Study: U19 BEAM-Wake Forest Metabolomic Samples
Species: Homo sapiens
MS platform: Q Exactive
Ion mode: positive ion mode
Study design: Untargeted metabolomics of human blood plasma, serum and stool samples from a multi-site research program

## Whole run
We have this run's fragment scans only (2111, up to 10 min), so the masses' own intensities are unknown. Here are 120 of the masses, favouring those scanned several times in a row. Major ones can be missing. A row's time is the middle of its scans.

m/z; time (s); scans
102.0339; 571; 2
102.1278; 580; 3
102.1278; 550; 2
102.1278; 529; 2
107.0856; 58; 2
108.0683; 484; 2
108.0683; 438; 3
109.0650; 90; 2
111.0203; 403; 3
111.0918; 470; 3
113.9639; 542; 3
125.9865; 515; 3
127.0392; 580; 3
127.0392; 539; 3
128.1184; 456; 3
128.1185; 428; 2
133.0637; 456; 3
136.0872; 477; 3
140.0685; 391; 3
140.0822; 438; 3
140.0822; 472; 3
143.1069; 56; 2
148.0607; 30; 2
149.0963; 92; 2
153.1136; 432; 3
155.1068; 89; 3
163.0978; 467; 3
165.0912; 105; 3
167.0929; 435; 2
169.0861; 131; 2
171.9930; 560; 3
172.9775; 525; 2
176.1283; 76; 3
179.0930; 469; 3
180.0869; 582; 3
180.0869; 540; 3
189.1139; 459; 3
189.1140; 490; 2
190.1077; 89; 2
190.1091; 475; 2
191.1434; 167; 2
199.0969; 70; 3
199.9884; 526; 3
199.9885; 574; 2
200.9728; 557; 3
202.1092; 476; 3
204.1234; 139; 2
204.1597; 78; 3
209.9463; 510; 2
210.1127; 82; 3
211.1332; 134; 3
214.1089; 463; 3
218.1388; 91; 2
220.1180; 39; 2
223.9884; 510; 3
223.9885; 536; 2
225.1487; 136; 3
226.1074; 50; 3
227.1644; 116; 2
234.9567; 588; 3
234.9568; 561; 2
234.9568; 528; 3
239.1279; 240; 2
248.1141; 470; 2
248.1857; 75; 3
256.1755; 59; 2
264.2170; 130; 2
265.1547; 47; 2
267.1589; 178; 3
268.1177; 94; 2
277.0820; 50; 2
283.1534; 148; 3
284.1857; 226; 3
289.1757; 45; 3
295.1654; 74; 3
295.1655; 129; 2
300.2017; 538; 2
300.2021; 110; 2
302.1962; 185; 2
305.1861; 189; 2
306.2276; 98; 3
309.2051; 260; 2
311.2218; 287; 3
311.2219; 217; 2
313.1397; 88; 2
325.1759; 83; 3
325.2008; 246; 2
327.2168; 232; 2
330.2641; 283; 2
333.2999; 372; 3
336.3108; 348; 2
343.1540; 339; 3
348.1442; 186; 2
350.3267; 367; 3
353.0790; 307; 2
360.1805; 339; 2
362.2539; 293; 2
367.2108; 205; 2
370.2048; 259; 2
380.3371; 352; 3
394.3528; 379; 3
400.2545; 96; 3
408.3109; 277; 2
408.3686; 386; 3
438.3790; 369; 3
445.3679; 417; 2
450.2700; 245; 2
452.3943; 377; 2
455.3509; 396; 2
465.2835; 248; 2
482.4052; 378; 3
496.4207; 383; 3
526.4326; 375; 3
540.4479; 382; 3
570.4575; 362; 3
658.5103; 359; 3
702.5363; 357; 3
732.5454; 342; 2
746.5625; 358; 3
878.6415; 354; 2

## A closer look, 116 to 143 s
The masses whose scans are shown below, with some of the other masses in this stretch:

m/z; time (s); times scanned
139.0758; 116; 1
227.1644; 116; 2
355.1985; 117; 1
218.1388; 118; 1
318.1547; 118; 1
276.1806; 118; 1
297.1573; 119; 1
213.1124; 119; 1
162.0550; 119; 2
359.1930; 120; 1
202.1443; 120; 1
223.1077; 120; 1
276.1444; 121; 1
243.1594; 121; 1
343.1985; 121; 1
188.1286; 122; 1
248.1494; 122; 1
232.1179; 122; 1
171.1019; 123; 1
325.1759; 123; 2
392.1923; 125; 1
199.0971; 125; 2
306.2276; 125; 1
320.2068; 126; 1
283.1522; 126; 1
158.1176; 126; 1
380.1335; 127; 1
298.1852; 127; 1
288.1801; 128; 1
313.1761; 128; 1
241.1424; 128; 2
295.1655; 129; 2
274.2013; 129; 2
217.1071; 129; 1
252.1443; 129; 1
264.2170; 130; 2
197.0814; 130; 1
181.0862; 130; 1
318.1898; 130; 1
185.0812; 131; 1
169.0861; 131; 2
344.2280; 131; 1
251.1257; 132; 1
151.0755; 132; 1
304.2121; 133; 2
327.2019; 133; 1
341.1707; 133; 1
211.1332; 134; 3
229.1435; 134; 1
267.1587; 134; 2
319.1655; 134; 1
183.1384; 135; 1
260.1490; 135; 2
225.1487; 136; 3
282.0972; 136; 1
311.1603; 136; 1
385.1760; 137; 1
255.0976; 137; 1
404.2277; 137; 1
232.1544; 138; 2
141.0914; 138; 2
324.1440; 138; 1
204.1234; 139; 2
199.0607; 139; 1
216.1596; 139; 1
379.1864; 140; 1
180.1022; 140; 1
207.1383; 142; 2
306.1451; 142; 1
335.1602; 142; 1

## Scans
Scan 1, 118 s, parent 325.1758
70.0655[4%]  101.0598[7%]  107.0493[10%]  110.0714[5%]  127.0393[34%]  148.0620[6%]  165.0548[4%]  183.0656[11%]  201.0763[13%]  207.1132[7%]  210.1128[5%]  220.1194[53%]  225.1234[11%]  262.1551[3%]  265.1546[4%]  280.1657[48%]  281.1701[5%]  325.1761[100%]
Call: Ion formula probably C16H25N2O5+. This spectrum alone may not be enough to confirm it.

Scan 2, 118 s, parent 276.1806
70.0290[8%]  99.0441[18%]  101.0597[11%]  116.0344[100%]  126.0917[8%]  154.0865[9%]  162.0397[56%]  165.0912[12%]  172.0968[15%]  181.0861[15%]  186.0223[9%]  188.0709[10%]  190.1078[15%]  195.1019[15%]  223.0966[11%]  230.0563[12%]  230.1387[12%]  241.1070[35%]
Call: Ion formula probably C13H26NO5+. Another ion of the same compound would help confirm this. Estimated probability 0.83.
Peak assignments: m/z 70.0290 C3H4NO+; m/z 99.0441 C5H7O2+; m/z 101.0597 C5H9O2+; m/z 116.0344 C4H6NO3+; m/z 126.0917 C7H12NO+; m/z 162.0397 C5H8NO5+; m/z 165.0912 C10H13O2+; m/z 172.0968 C8H14NO3+; m/z 181.0861 C10H13O3+; m/z 190.1078 C8H16NO4+ loss of C5H10O; m/z 195.1019 C11H15O3+; m/z 230.1387 C11H20NO4+ loss of C2H6O

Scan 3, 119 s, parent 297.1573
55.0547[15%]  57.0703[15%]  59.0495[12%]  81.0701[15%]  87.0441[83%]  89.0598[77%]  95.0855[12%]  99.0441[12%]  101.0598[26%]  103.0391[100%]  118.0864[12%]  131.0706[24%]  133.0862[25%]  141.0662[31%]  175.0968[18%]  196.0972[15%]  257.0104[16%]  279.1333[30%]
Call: Fragments with one fitting formula: 141.0662 C6H9N2O2+, 133.0862 C6H13O3+, 131.0706 C6H11O3+, 118.0864 C5H12NO2+, 103.0391 C4H7O3+, 101.0598 C5H9O2+, 99.0441 C5H7O2+, 95.0855 C7H11+, 89.0598 C4H9O2+, 87.0441 C4H7O2+, 81.0701 C6H9+, 59.0495 C3H7O+, 57.0703 C4H9+, 55.0547 C4H7+. Formula: undetermined. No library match.

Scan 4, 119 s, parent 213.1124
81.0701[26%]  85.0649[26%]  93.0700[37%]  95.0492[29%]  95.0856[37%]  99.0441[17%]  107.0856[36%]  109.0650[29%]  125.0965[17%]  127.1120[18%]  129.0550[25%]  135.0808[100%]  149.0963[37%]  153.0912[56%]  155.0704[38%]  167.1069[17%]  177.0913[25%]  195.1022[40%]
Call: The ion is C11H17O4+. This scan alone may not settle the call. Estimated probability 0.97.
Peak assignments: m/z 81.0701 C6H9+; m/z 85.0649 C5H9O+; m/z 93.0700 C7H9+; m/z 95.0492 C6H7O+; m/z 95.0856 C7H11+; m/z 99.0441 C5H7O2+; m/z 107.0856 C8H11+; m/z 109.0650 C7H9O+; m/z 125.0965 C8H13O+ loss of C3H4O3; m/z 127.1120 C8H15O+ loss of C3H2O3; m/z 129.0550 C6H9O3+ loss of C5H8O; m/z 135.0808 C9H11O+ loss of C2H6O3; m/z 149.0963 C10H13O+ loss of CH2O2 + H2O; m/z 153.0912 C9H13O2+ loss of C2H4O2; m/z 155.0704 C8H11O3+ loss of C3H6O; m/z 167.1069 C10H15O2+ loss of CH2O2; m/z 177.0913 C11H13O2+ loss of 2 H2O; m/z 195.1022 C11H15O3+ loss of H2O

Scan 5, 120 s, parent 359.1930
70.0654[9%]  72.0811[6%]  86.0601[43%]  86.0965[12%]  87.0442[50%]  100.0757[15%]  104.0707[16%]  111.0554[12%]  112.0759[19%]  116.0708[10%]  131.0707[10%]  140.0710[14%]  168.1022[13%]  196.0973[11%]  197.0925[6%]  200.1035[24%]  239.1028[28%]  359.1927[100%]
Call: Ion C15H27N4O6+, likely [M+H]+ of C15H26N4O6; structure open. This scan alone may not settle the call. Estimated probability 0.88.
Peak assignments: m/z 70.0654 C4H8N+; m/z 72.0811 C4H10N+; m/z 86.0601 C4H8NO+; m/z 86.0965 C5H12N+; m/z 87.0442 C4H7O2+; m/z 100.0757 C5H10NO+; m/z 104.0707 C4H10NO2+; m/z 111.0554 C5H7N2O+; m/z 112.0759 C6H10NO+; m/z 116.0708 C5H10NO2+; m/z 131.0707 C6H11O3+; m/z 140.0710 C7H10NO2+; m/z 168.1022 C9H14NO2+; m/z 196.0973 C10H14NO3+; m/z 197.0925 C9H13N2O3+; m/z 200.1035 C8H14N3O3+; m/z 239.1028 C11H15N2O4+; m/z 359.1927 precursor

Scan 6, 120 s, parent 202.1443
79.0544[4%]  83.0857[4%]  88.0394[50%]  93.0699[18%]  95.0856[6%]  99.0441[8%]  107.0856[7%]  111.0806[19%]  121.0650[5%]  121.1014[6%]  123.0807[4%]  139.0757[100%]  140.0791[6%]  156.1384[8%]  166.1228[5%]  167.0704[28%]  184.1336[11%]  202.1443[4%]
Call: Ion formula probably C10H20NO3+. Estimated probability 0.81.
Peak assignments: m/z 79.0544 C6H7+; m/z 88.0394 C3H6NO2+; m/z 93.0699 C7H9+; m/z 95.0856 C7H11+; m/z 99.0441 C5H7O2+; m/z 107.0856 C8H11+; m/z 111.0806 C7H11O+ loss of C3H9NO2; m/z 121.0650 C8H9O+; m/z 121.1014 C9H13+; m/z 123.0807 C8H11O+; m/z 139.0757 C8H11O2+; m/z 156.1384 C9H18NO+ loss of CH2O2; m/z 166.1228 C10H16NO+ loss of 2 H2O; m/z 184.1336 C10H18NO2+ loss of H2O; m/z 202.1443 precursor

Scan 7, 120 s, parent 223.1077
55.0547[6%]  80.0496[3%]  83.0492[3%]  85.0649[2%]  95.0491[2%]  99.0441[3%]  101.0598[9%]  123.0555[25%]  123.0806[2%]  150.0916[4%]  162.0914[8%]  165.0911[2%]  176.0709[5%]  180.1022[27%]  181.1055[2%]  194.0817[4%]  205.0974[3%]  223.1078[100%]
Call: The ion is C11H15N2O3+. Estimated probability 0.95.
Peak assignments: m/z 55.0547 C4H7+; m/z 80.0496 C5H6N+; m/z 83.0492 C5H7O+; m/z 85.0649 C5H9O+; m/z 95.0491 C6H7O+; m/z 99.0441 C5H7O2+; m/z 101.0598 C5H9O2+; m/z 123.0555 C6H7N2O+; m/z 123.0806 C8H11O+; m/z 150.0916 C9H12NO+ loss of C2H3NO2; m/z 162.0914 C10H12NO+ loss of CH3NO2; m/z 165.0911 C10H13O2+ loss of CH2N2O; m/z 176.0709 C10H10NO2+ loss of CH5NO; m/z 180.1022 C10H14NO2+ loss of HNCO; m/z 194.0817 C10H12NO3+ loss of CH3N; m/z 205.0974 C11H13N2O2+ loss of H2O; m/z 223.1078 precursor

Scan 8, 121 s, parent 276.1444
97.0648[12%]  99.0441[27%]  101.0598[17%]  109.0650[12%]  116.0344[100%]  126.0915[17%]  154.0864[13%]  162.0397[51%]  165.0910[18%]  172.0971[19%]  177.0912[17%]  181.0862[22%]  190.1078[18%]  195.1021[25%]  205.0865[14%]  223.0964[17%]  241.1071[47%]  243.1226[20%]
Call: Ion formula probably C12H22NO6+. Estimated probability 0.77.
Peak assignments: m/z 97.0648 C6H9O+; m/z 99.0441 C5H7O2+; m/z 101.0598 C5H9O2+; m/z 109.0650 C7H9O+; m/z 116.0344 C4H6NO3+; m/z 126.0915 C7H12NO+; m/z 154.0864 C8H12NO2+; m/z 162.0397 C5H8NO5+; m/z 165.0910 C10H13O2+; m/z 172.0971 C8H14NO3+; m/z 177.0912 C11H13O2+; m/z 181.0862 C10H13O3+; m/z 190.1078 C8H16NO4+ loss of C4H6O2; m/z 195.1021 C11H15O3+; m/z 205.0865 C12H13O3+; m/z 223.0964 C12H15O4+ loss of 2 H2O + NH3; m/z 241.1071 C12H17O5+ loss of H2O + NH3

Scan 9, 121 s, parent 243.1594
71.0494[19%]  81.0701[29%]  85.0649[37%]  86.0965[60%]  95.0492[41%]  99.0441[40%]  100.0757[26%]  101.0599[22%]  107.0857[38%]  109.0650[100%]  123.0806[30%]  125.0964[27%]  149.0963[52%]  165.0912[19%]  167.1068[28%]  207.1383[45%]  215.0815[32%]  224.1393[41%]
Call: Neutral losses: 2 H2O to 207.1383. Fragments with one fitting formula: 125.0964 C8H13O+, 123.0806 C8H11O+, 109.0650 C7H9O+, 107.0857 C8H11+, 101.0599 C5H9O2+, 99.0441 C5H7O2+, 95.0492 C6H7O+, 86.0965 C5H12N+, 85.0649 C5H9O+, 81.0701 C6H9+, 71.0494 C4H7O+. Formula: undetermined. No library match.

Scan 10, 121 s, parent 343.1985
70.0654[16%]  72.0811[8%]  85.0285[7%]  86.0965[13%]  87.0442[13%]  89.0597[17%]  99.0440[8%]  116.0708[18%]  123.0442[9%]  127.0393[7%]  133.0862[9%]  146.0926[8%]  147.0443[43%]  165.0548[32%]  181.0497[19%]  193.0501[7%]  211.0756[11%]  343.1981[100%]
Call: Fragments with one fitting formula: 146.0926 C5H12N3O2+, 133.0862 C6H13O3+, 127.0393 C6H7O3+, 123.0442 C7H7O2+, 116.0708 C5H10NO2+, 99.0440 C5H7O2+, 89.0597 C4H9O2+, 87.0442 C4H7O2+, 86.0965 C5H12N+, 85.0285 C4H5O2+, 72.0811 C4H10N+, 70.0654 C4H8N+. Formula: undetermined. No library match.

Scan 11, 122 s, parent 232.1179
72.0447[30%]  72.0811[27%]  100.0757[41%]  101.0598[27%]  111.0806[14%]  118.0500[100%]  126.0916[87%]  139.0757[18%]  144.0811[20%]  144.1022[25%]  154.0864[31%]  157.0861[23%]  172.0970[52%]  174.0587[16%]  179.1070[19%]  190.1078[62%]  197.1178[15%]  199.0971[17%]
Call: Ion formula probably C10H18NO5+. Estimated probability 0.83.
Peak assignments: m/z 72.0447 C3H6NO+; m/z 72.0811 C4H10N+; m/z 100.0757 C5H10NO+; m/z 101.0598 C5H9O2+; m/z 111.0806 C7H11O+; m/z 118.0500 C4H8NO3+; m/z 126.0916 C7H12NO+; m/z 139.0757 C8H11O2+ loss of C2H7NO3; m/z 144.1022 C7H14NO2+ loss of C3H4O3; m/z 154.0864 C8H12NO2+ loss of C2H6O3; m/z 157.0861 C8H13O3+ loss of C2H5NO2; m/z 172.0970 C8H14NO3+ loss of C2H4O2; m/z 190.1078 C8H16NO4+ loss of C2H2O

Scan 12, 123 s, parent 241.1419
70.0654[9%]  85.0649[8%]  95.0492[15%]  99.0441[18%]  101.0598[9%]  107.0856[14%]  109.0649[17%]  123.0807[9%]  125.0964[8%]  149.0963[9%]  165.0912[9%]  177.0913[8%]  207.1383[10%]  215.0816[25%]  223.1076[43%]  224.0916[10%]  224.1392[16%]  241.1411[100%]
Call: Fragments with one fitting formula: 165.0912 C10H13O2+, 149.0963 C10H13O+, 125.0964 C8H13O+, 123.0807 C8H11O+, 109.0649 C7H9O+, 107.0856 C8H11+, 101.0598 C5H9O2+, 99.0441 C5H7O2+, 95.0492 C6H7O+, 85.0649 C5H9O+, 70.0654 C4H8N+. Formula: undetermined. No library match.

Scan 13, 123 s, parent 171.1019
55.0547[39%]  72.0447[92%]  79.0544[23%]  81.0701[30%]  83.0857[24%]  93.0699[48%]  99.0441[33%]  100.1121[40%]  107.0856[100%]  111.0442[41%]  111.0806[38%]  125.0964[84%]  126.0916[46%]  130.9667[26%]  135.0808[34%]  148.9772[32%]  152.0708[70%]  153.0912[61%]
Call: Neutral losses: H2O to 153.0912, CH2O2 to 125.0964, C2H4O2 to 111.0806, CH2O2 + H2O to 107.0856. Fragments with one fitting formula: 153.0912 C9H13O2+, 126.0916 C7H12NO+, 125.0964 C8H13O+, 111.0806 C7H11O+, 111.0442 C6H7O2+, 107.0856 C8H11+, 99.0441 C5H7O2+, 93.0699 C7H9+, 83.0857 C6H11+, 81.0701 C6H9+, 79.0544 C6H7+, 55.0547 C4H7+. Formula: undetermined. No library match.

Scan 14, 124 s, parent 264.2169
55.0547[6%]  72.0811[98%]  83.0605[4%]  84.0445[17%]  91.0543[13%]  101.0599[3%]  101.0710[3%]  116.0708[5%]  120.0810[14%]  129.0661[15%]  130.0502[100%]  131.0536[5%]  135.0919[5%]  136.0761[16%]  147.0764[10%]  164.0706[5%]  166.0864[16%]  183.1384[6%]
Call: Ion formula probably C13H30NO4+. This scan alone may not settle the call.

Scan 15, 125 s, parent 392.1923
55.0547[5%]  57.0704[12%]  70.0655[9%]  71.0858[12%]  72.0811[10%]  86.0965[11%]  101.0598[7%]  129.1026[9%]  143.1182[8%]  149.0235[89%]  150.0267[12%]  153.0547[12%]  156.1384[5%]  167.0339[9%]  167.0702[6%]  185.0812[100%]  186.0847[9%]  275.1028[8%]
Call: Ion C17H30NO9+, likely [M+NH4]+ of C17H26O9; structure open. Estimated probability 0.79.
Peak assignments: m/z 55.0547 C4H7+; m/z 57.0704 C4H9+; m/z 71.0858 C5H11+; m/z 101.0598 C5H9O2+; m/z 149.0235 C8H5O3+; m/z 153.0547 C8H9O3+; m/z 156.1384 C9H18NO+; m/z 167.0339 C8H7O4+; m/z 167.0702 C9H11O3+; m/z 185.0812 C9H13O4+

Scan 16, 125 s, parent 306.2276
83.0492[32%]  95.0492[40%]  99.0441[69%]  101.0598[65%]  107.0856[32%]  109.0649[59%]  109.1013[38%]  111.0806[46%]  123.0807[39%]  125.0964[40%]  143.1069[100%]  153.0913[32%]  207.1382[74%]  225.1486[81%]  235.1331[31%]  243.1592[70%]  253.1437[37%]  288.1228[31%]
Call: Ion formula probably C15H32NO5+. Estimated probability 0.77.
Peak assignments: m/z 83.0492 C5H7O+; m/z 95.0492 C6H7O+; m/z 99.0441 C5H7O2+; m/z 101.0598 C5H9O2+; m/z 107.0856 C8H11+; m/z 109.0649 C7H9O+; m/z 109.1013 C8H13+; m/z 111.0806 C7H11O+; m/z 123.0807 C8H11O+; m/z 125.0964 C8H13O+; m/z 143.1069 C8H15O2+; m/z 153.0913 C9H13O2+; m/z 207.1382 C13H19O2+; m/z 225.1486 C13H21O3+; m/z 243.1592 C13H23O4+

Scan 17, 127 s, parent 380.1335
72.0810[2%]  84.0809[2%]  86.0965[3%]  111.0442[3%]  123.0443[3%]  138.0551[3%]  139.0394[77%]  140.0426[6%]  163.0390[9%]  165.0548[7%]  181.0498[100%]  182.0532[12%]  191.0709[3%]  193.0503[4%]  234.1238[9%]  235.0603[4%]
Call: Ion C18H22NO8+, likely [M+NH4]+ of C18H18O8; structure open. Estimated probability 0.98.
Peak assignments: m/z 139.0394 C7H7O3+; m/z 163.0390 C9H7O3+; m/z 165.0548 C9H9O3+; m/z 181.0498 C9H9O4+; m/z 193.0503 C10H9O4+; m/z 235.0603 C12H11O5+

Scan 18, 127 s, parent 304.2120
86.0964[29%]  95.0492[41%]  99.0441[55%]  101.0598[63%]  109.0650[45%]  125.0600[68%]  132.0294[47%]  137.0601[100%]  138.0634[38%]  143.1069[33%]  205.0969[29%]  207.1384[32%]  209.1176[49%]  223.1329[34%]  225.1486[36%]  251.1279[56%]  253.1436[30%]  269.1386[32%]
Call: Tentatively the lipid CAR 8:0;O (C15H29NO5, [M+H]+). This scan alone may not settle the call. Estimated probability 0.68.
Peak assignments: m/z 86.0964 C5H12N+; m/z 95.0492 C6H7O+; m/z 99.0441 C5H7O2+; m/z 101.0598 C5H9O2+; m/z 109.0650 C7H9O+; m/z 125.0600 C7H9O2+; m/z 132.0294 C4H6NO4+; m/z 137.0601 C8H9O2+; m/z 143.1069 C8H15O2+; m/z 207.1384 C13H19O2+; m/z 209.1176 C12H17O3+; m/z 223.1329 C13H19O3+; m/z 225.1486 C13H21O3+

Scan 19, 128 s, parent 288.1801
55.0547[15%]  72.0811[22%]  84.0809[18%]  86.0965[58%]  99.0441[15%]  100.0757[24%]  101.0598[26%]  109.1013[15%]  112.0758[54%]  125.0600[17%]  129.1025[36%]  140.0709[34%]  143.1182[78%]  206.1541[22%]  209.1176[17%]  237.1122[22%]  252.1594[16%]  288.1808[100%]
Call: Ion C14H26NO5+, likely [M+H]+ of C14H25NO5; structure open. This scan alone may not settle the call. Estimated probability 0.78.
Peak assignments: m/z 55.0547 C4H7+; m/z 72.0811 C4H10N+; m/z 84.0809 C5H10N+; m/z 86.0965 C5H12N+; m/z 99.0441 C5H7O2+; m/z 100.0757 C5H10NO+; m/z 101.0598 C5H9O2+; m/z 109.1013 C8H13+; m/z 112.0758 C6H10NO+; m/z 125.0600 C7H9O2+; m/z 140.0709 C7H10NO2+; m/z 206.1541 C13H20NO+; m/z 209.1176 C12H17O3+; m/z 252.1594 C14H22NO3+ loss of 2 H2O; m/z 288.1808 precursor

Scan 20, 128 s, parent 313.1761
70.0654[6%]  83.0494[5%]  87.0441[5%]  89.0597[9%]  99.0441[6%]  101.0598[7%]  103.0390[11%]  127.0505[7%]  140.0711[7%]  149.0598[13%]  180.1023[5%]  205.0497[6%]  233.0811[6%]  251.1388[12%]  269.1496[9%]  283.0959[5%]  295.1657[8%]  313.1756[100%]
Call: Ion formula probably C15H25N2O5+. Another ion of the same compound would help confirm this. Estimated probability 0.86.
Peak assignments: m/z 70.0654 C4H8N+; m/z 83.0494 C5H7O+; m/z 87.0441 C4H7O2+; m/z 89.0597 C4H9O2+; m/z 99.0441 C5H7O2+; m/z 101.0598 C5H9O2+; m/z 103.0390 C4H7O3+; m/z 127.0505 C5H7N2O2+; m/z 140.0711 C7H10NO2+; m/z 149.0598 C9H9O2+; m/z 180.1023 C10H14NO2+; m/z 251.1388 C13H19N2O3+ loss of C2H6O2; m/z 269.1496 C13H21N2O4+ loss of C2H4O; m/z 295.1657 C15H23N2O4+ loss of H2O; m/z 313.1756 precursor

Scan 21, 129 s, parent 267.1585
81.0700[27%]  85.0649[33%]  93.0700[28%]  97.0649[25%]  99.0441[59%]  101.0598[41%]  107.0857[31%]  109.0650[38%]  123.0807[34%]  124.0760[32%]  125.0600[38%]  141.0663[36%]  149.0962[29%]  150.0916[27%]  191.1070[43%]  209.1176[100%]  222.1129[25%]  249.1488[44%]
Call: Neutral losses: H2O to 249.1488. Fragments with one fitting formula: 149.0962 C10H13O+, 125.0600 C7H9O2+, 123.0807 C8H11O+, 109.0650 C7H9O+, 107.0857 C8H11+, 101.0598 C5H9O2+, 99.0441 C5H7O2+, 97.0649 C6H9O+, 93.0700 C7H9+, 85.0649 C5H9O+, 81.0700 C6H9+. Formula: undetermined. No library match.

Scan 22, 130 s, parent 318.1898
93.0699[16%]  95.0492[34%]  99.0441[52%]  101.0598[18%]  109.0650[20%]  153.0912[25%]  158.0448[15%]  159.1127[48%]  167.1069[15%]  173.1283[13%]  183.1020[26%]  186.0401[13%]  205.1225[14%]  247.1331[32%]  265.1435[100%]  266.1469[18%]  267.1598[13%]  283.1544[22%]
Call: Fragments with one fitting formula: 173.1283 C8H17N2O2+, 167.1069 C10H15O2+, 159.1127 C7H15N2O2+, 158.0448 C6H8NO4+, 153.0912 C9H13O2+, 109.0650 C7H9O+, 101.0598 C5H9O2+, 99.0441 C5H7O2+, 95.0492 C6H7O+, 93.0699 C7H9+. Formula: undetermined. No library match.

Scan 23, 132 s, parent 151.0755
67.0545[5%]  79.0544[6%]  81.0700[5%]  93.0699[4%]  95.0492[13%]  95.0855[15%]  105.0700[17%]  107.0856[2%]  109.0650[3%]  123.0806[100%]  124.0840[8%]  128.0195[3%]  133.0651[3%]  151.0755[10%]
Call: The ion is C9H11O2+. Estimated probability 1.00.
Peak assignments: m/z 67.0545 C5H7+ loss of C4H4O2; m/z 79.0544 C6H7+ loss of C3H4O2; m/z 81.0700 C6H9+ loss of C3H2O2; m/z 93.0699 C7H9+ loss of C2H2O2; m/z 95.0492 C6H7O+ loss of C3H4O; m/z 95.0855 C7H11+ loss of C2O2; m/z 105.0700 C8H9+ loss of CH2O2; m/z 123.0806 C8H11O+ loss of CO; m/z 151.0755 precursor

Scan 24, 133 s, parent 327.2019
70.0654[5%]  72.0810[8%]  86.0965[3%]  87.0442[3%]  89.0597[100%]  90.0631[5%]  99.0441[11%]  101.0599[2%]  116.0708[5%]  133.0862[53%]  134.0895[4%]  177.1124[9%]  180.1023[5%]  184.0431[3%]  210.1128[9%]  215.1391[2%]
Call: C14H30O8, seen as [M+H]+; assigned to heptaethylene glycol, OCCOCCOCCOCCOCCOCCOCCO. Estimated probability 0.97.
Peak assignments: m/z 89.0597 C4H9O2+; m/z 99.0441 C5H7O2+; m/z 133.0862 C6H13O3+; m/z 177.1124 C8H17O4+
Structure candidates for C14H30O8 [M+H]+, most likely first: heptaethylene glycol, OCCOCCOCCOCCOCCOCCOCCO (0.97); none of these (0.03)

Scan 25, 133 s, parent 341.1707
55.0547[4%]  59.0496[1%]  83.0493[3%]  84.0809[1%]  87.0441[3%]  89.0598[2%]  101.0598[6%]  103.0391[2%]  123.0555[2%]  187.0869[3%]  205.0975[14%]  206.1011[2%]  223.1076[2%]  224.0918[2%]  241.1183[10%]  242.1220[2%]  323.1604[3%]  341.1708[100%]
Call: Ion C16H25N2O6+, likely [M+H]+ of C16H24N2O6; structure open. Estimated probability 0.74.
Peak assignments: m/z 55.0547 C4H7+; m/z 59.0496 C3H7O+; m/z 83.0493 C5H7O+; m/z 84.0809 C5H10N+; m/z 87.0441 C4H7O2+; m/z 89.0598 C4H9O2+; m/z 101.0598 C5H9O2+; m/z 103.0391 C4H7O3+; m/z 123.0555 C6H7N2O+; m/z 187.0869 C11H11N2O+; m/z 205.0975 C11H13N2O2+; m/z 223.1076 C11H15N2O3+; m/z 224.0918 C11H14NO4+; m/z 241.1183 C11H17N2O4+; m/z 323.1604 C16H23N2O5+ loss of H2O; m/z 341.1708 precursor

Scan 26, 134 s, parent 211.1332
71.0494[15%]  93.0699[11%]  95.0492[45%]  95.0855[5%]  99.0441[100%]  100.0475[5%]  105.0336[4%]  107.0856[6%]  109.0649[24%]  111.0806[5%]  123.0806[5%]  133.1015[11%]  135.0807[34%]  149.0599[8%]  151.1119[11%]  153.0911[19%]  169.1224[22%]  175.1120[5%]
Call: The ion is C12H19O3+. Estimated probability 1.00.
Peak assignments: m/z 71.0494 C4H7O+; m/z 93.0699 C7H9+; m/z 95.0492 C6H7O+; m/z 95.0855 C7H11+; m/z 99.0441 C5H7O2+; m/z 105.0336 C7H5O+; m/z 107.0856 C8H11+; m/z 109.0649 C7H9O+; m/z 111.0806 C7H11O+; m/z 123.0806 C8H11O+ loss of C4H8O2; m/z 133.1015 C10H13+ loss of C2H6O3; m/z 135.0807 C9H11O+ loss of C3H8O2; m/z 149.0599 C9H9O2+; m/z 151.1119 C10H15O+ loss of C2H4O2; m/z 153.0911 C9H13O2+ loss of C3H6O; m/z 169.1224 C10H17O2+ loss of C2H2O; m/z 175.1120 C12H15O+ loss of 2 H2O

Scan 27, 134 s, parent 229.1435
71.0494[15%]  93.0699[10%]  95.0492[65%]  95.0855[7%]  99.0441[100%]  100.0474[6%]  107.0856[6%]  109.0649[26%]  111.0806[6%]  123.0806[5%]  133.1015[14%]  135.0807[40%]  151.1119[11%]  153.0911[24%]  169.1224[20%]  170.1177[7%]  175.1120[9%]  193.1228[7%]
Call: Ion C12H21O4+, likely [M+H]+ of C12H20O4; structure open. Estimated probability 0.94.
Peak assignments: m/z 71.0494 C4H7O+; m/z 93.0699 C7H9+; m/z 95.0492 C6H7O+; m/z 95.0855 C7H11+; m/z 99.0441 C5H7O2+; m/z 107.0856 C8H11+; m/z 109.0649 C7H9O+; m/z 111.0806 C7H11O+; m/z 123.0806 C8H11O+; m/z 133.1015 C10H13+; m/z 135.0807 C9H11O+; m/z 151.1119 C10H15O+ loss of C2H6O3; m/z 153.0911 C9H13O2+ loss of C3H8O2; m/z 169.1224 C10H17O2+ loss of C2H4O2; m/z 175.1120 C12H15O+ loss of 3 H2O; m/z 193.1228 C12H17O2+ loss of 2 H2O

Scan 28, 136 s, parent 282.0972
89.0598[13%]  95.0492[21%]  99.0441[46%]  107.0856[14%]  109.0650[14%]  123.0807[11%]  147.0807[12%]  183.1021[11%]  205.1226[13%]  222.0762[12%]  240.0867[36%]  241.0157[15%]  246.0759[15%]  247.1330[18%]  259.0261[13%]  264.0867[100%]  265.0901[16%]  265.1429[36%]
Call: Ion formula probably C13H16NO6+. Estimated probability 0.83.
Peak assignments: m/z 89.0598 C4H9O2+; m/z 95.0492 C6H7O+; m/z 99.0441 C5H7O2+; m/z 107.0856 C8H11+; m/z 109.0650 C7H9O+; m/z 123.0807 C8H11O+; m/z 147.0807 C10H11O+; m/z 183.1021 C10H15O3+ loss of C3HNO3; m/z 222.0762 C11H12NO4+ loss of C2H4O2; m/z 240.0867 C11H14NO5+ loss of C2H2O; m/z 246.0759 C13H12NO4+ loss of 2 H2O; m/z 264.0867 C13H14NO5+ loss of H2O

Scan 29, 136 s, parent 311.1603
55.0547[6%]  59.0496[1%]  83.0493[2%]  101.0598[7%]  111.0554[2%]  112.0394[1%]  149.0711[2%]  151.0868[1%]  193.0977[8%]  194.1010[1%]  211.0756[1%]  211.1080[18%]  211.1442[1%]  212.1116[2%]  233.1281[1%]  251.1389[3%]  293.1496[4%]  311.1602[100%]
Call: Ion formula probably C15H23N2O5+. Estimated probability 0.68.
Peak assignments: m/z 55.0547 C4H7+; m/z 59.0496 C3H7O+; m/z 83.0493 C5H7O+; m/z 101.0598 C5H9O2+; m/z 111.0554 C5H7N2O+; m/z 112.0394 C5H6NO2+; m/z 149.0711 C8H9N2O+; m/z 151.0868 C8H11N2O+; m/z 193.0977 C10H13N2O2+; m/z 211.0756 C14H11O2+; m/z 211.1080 C10H15N2O3+; m/z 211.1442 C11H19N2O2+; m/z 233.1281 C13H17N2O2+ loss of C2H6O3; m/z 251.1389 C13H19N2O3+ loss of C2H4O2; m/z 293.1496 C15H21N2O4+ loss of H2O; m/z 311.1602 precursor
Structure candidates for C15H22N2O5 [M+H]+, most likely first: 5-[[3-(4-carboxybutoxy)-2-pyridinyl]amino]pentanoic acid, O=C(O)CCCCNc1ncccc1OCCCCC(=O)O (0.31); O=C(O)CCCCN(CCCCC(=O)O)c1ncccc1O (in silico) (0.03); none of these (0.66)

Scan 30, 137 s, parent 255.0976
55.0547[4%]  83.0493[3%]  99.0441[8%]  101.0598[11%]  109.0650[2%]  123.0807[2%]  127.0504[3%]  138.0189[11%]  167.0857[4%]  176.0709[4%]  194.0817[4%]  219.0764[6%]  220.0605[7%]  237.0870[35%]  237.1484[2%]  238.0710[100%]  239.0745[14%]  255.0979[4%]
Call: The ion is C11H15N2O5+. Estimated probability 1.00.
Peak assignments: m/z 55.0547 C4H7+; m/z 99.0441 C5H7O2+; m/z 101.0598 C5H9O2+; m/z 138.0189 C6H4NO3+; m/z 194.0817 C10H12NO3+ loss of CH3NO2; m/z 219.0764 C11H11N2O3+ loss of 2 H2O; m/z 220.0605 C11H10NO4+ loss of H2O + NH3; m/z 237.0870 C11H13N2O4+ loss of H2O; m/z 238.0710 C11H12NO5+ loss of NH3; m/z 255.0979 precursor

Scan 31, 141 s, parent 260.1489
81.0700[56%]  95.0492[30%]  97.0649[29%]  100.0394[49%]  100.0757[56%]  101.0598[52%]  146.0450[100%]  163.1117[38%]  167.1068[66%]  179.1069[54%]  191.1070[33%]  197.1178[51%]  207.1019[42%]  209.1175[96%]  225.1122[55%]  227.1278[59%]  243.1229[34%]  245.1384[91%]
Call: The ion is C12H22NO5+. Estimated probability 0.98.
Peak assignments: m/z 81.0700 C6H9+; m/z 95.0492 C6H7O+; m/z 97.0649 C6H9O+; m/z 100.0394 C4H6NO2+; m/z 100.0757 C5H10NO+; m/z 101.0598 C5H9O2+; m/z 146.0450 C5H8NO4+; m/z 163.1117 C11H15O+; m/z 167.1068 C10H15O2+ loss of C2H7NO3; m/z 179.1069 C11H15O2+; m/z 197.1178 C11H17O3+ loss of CH5NO2; m/z 207.1019 C12H15O3+ loss of 2 H2O + NH3; m/z 225.1122 C12H17O4+ loss of H2O + NH3; m/z 243.1229 C12H19O5+ loss of NH3

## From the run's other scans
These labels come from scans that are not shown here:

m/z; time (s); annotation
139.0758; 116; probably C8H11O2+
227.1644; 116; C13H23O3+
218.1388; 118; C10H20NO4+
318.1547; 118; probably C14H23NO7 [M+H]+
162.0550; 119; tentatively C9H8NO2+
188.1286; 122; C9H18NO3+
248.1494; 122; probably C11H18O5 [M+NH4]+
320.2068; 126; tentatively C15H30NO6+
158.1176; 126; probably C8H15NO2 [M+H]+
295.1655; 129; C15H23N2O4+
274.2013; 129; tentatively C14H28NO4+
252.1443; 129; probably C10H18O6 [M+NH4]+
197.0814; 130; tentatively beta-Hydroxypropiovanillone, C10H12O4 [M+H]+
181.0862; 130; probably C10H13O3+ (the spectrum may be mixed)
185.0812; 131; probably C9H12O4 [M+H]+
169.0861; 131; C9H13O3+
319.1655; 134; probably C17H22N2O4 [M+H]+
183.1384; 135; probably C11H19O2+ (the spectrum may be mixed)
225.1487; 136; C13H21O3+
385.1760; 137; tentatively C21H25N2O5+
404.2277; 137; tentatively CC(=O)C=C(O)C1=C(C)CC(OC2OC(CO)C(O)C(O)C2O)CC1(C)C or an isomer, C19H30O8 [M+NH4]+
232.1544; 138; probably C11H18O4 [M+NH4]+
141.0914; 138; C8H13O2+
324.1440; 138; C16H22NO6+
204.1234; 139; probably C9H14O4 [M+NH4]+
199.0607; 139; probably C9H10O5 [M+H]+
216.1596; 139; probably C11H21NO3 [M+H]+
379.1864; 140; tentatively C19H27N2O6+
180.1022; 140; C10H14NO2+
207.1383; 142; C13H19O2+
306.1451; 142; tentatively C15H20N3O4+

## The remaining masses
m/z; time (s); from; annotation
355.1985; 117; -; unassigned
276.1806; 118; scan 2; tentatively C13H26NO5+
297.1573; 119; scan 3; unassigned
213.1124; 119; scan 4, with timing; probably [M+H-H2O]+ of the molecule that gives 248.1494 (C11H18O5)
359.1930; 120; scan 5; probably C15H26N4O6 [M+H]+
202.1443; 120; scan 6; tentatively C10H20NO3+
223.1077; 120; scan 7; C11H15N2O3+
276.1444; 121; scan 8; tentatively C12H22NO6+
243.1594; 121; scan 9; unassigned
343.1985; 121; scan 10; unassigned
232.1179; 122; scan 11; tentatively C10H18NO5+
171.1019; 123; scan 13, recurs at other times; unassigned (perhaps background, or a peak's tail)
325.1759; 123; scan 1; tentatively C16H25N2O5+
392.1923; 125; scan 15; probably C17H26O9 [M+NH4]+
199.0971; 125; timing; probably [M+H-2H2O]+ of the molecule that gives 252.1443 (C10H18O6)
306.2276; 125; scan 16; tentatively C15H32NO5+
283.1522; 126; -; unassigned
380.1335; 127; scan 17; probably C18H18O8 [M+NH4]+
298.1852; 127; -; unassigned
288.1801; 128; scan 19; probably C14H25NO5 [M+H]+
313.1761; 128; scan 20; tentatively C15H25N2O5+
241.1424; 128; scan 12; unassigned
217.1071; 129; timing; probably [M+H-H2O]+ of the molecule that gives 252.1443 (C10H18O6)
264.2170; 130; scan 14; tentatively C13H30NO4+
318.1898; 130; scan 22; unassigned
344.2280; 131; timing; probably [M+NH4]+ of the molecule that gives 327.2019 (heptaethylene glycol), usually a lab contaminant
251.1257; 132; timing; probably [M+Na]+ of the molecule that gives 229.1435 (C12H20O4)
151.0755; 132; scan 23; C9H11O2+
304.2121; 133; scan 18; tentatively CAR 8:0;O, C15H29NO5 [M+H]+
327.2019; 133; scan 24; heptaethylene glycol, C14H30O8 [M+H]+, usually a lab contaminant
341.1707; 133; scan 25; probably C16H24N2O6 [M+H]+
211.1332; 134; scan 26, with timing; probably [M+H-H2O]+ of the molecule that gives 229.1435 (C12H20O4)
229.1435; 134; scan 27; probably C12H20O4 [M+H]+
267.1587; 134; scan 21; unassigned
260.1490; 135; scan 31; C12H22NO5+
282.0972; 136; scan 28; tentatively C13H16NO6+
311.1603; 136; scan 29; tentatively C15H23N2O5+
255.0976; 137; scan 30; C11H15N2O5+
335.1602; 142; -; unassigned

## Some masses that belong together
- At 122 s, 2 masses probably come from one molecule, C11H18O5: 248.1494 [M+NH4]+ and 213.1124 [M+H-H2O]+.
- At 129 s, 3 masses probably come from one molecule, C10H18O6: 252.1443 [M+NH4]+, 217.1071 [M+H-H2O]+ and 199.0971 [M+H-2H2O]+.
- At 133 s, 2 masses probably come from one molecule, heptaethylene glycol (C14H30O8), usually a lab contaminant: 327.2019 [M+H]+ and 344.2280 [M+NH4]+.
- At 134 s, 3 masses probably come from one molecule, C12H20O4: 229.1435 [M+H]+, 251.1257 [M+Na]+ and 211.1332 [M+H-H2O]+.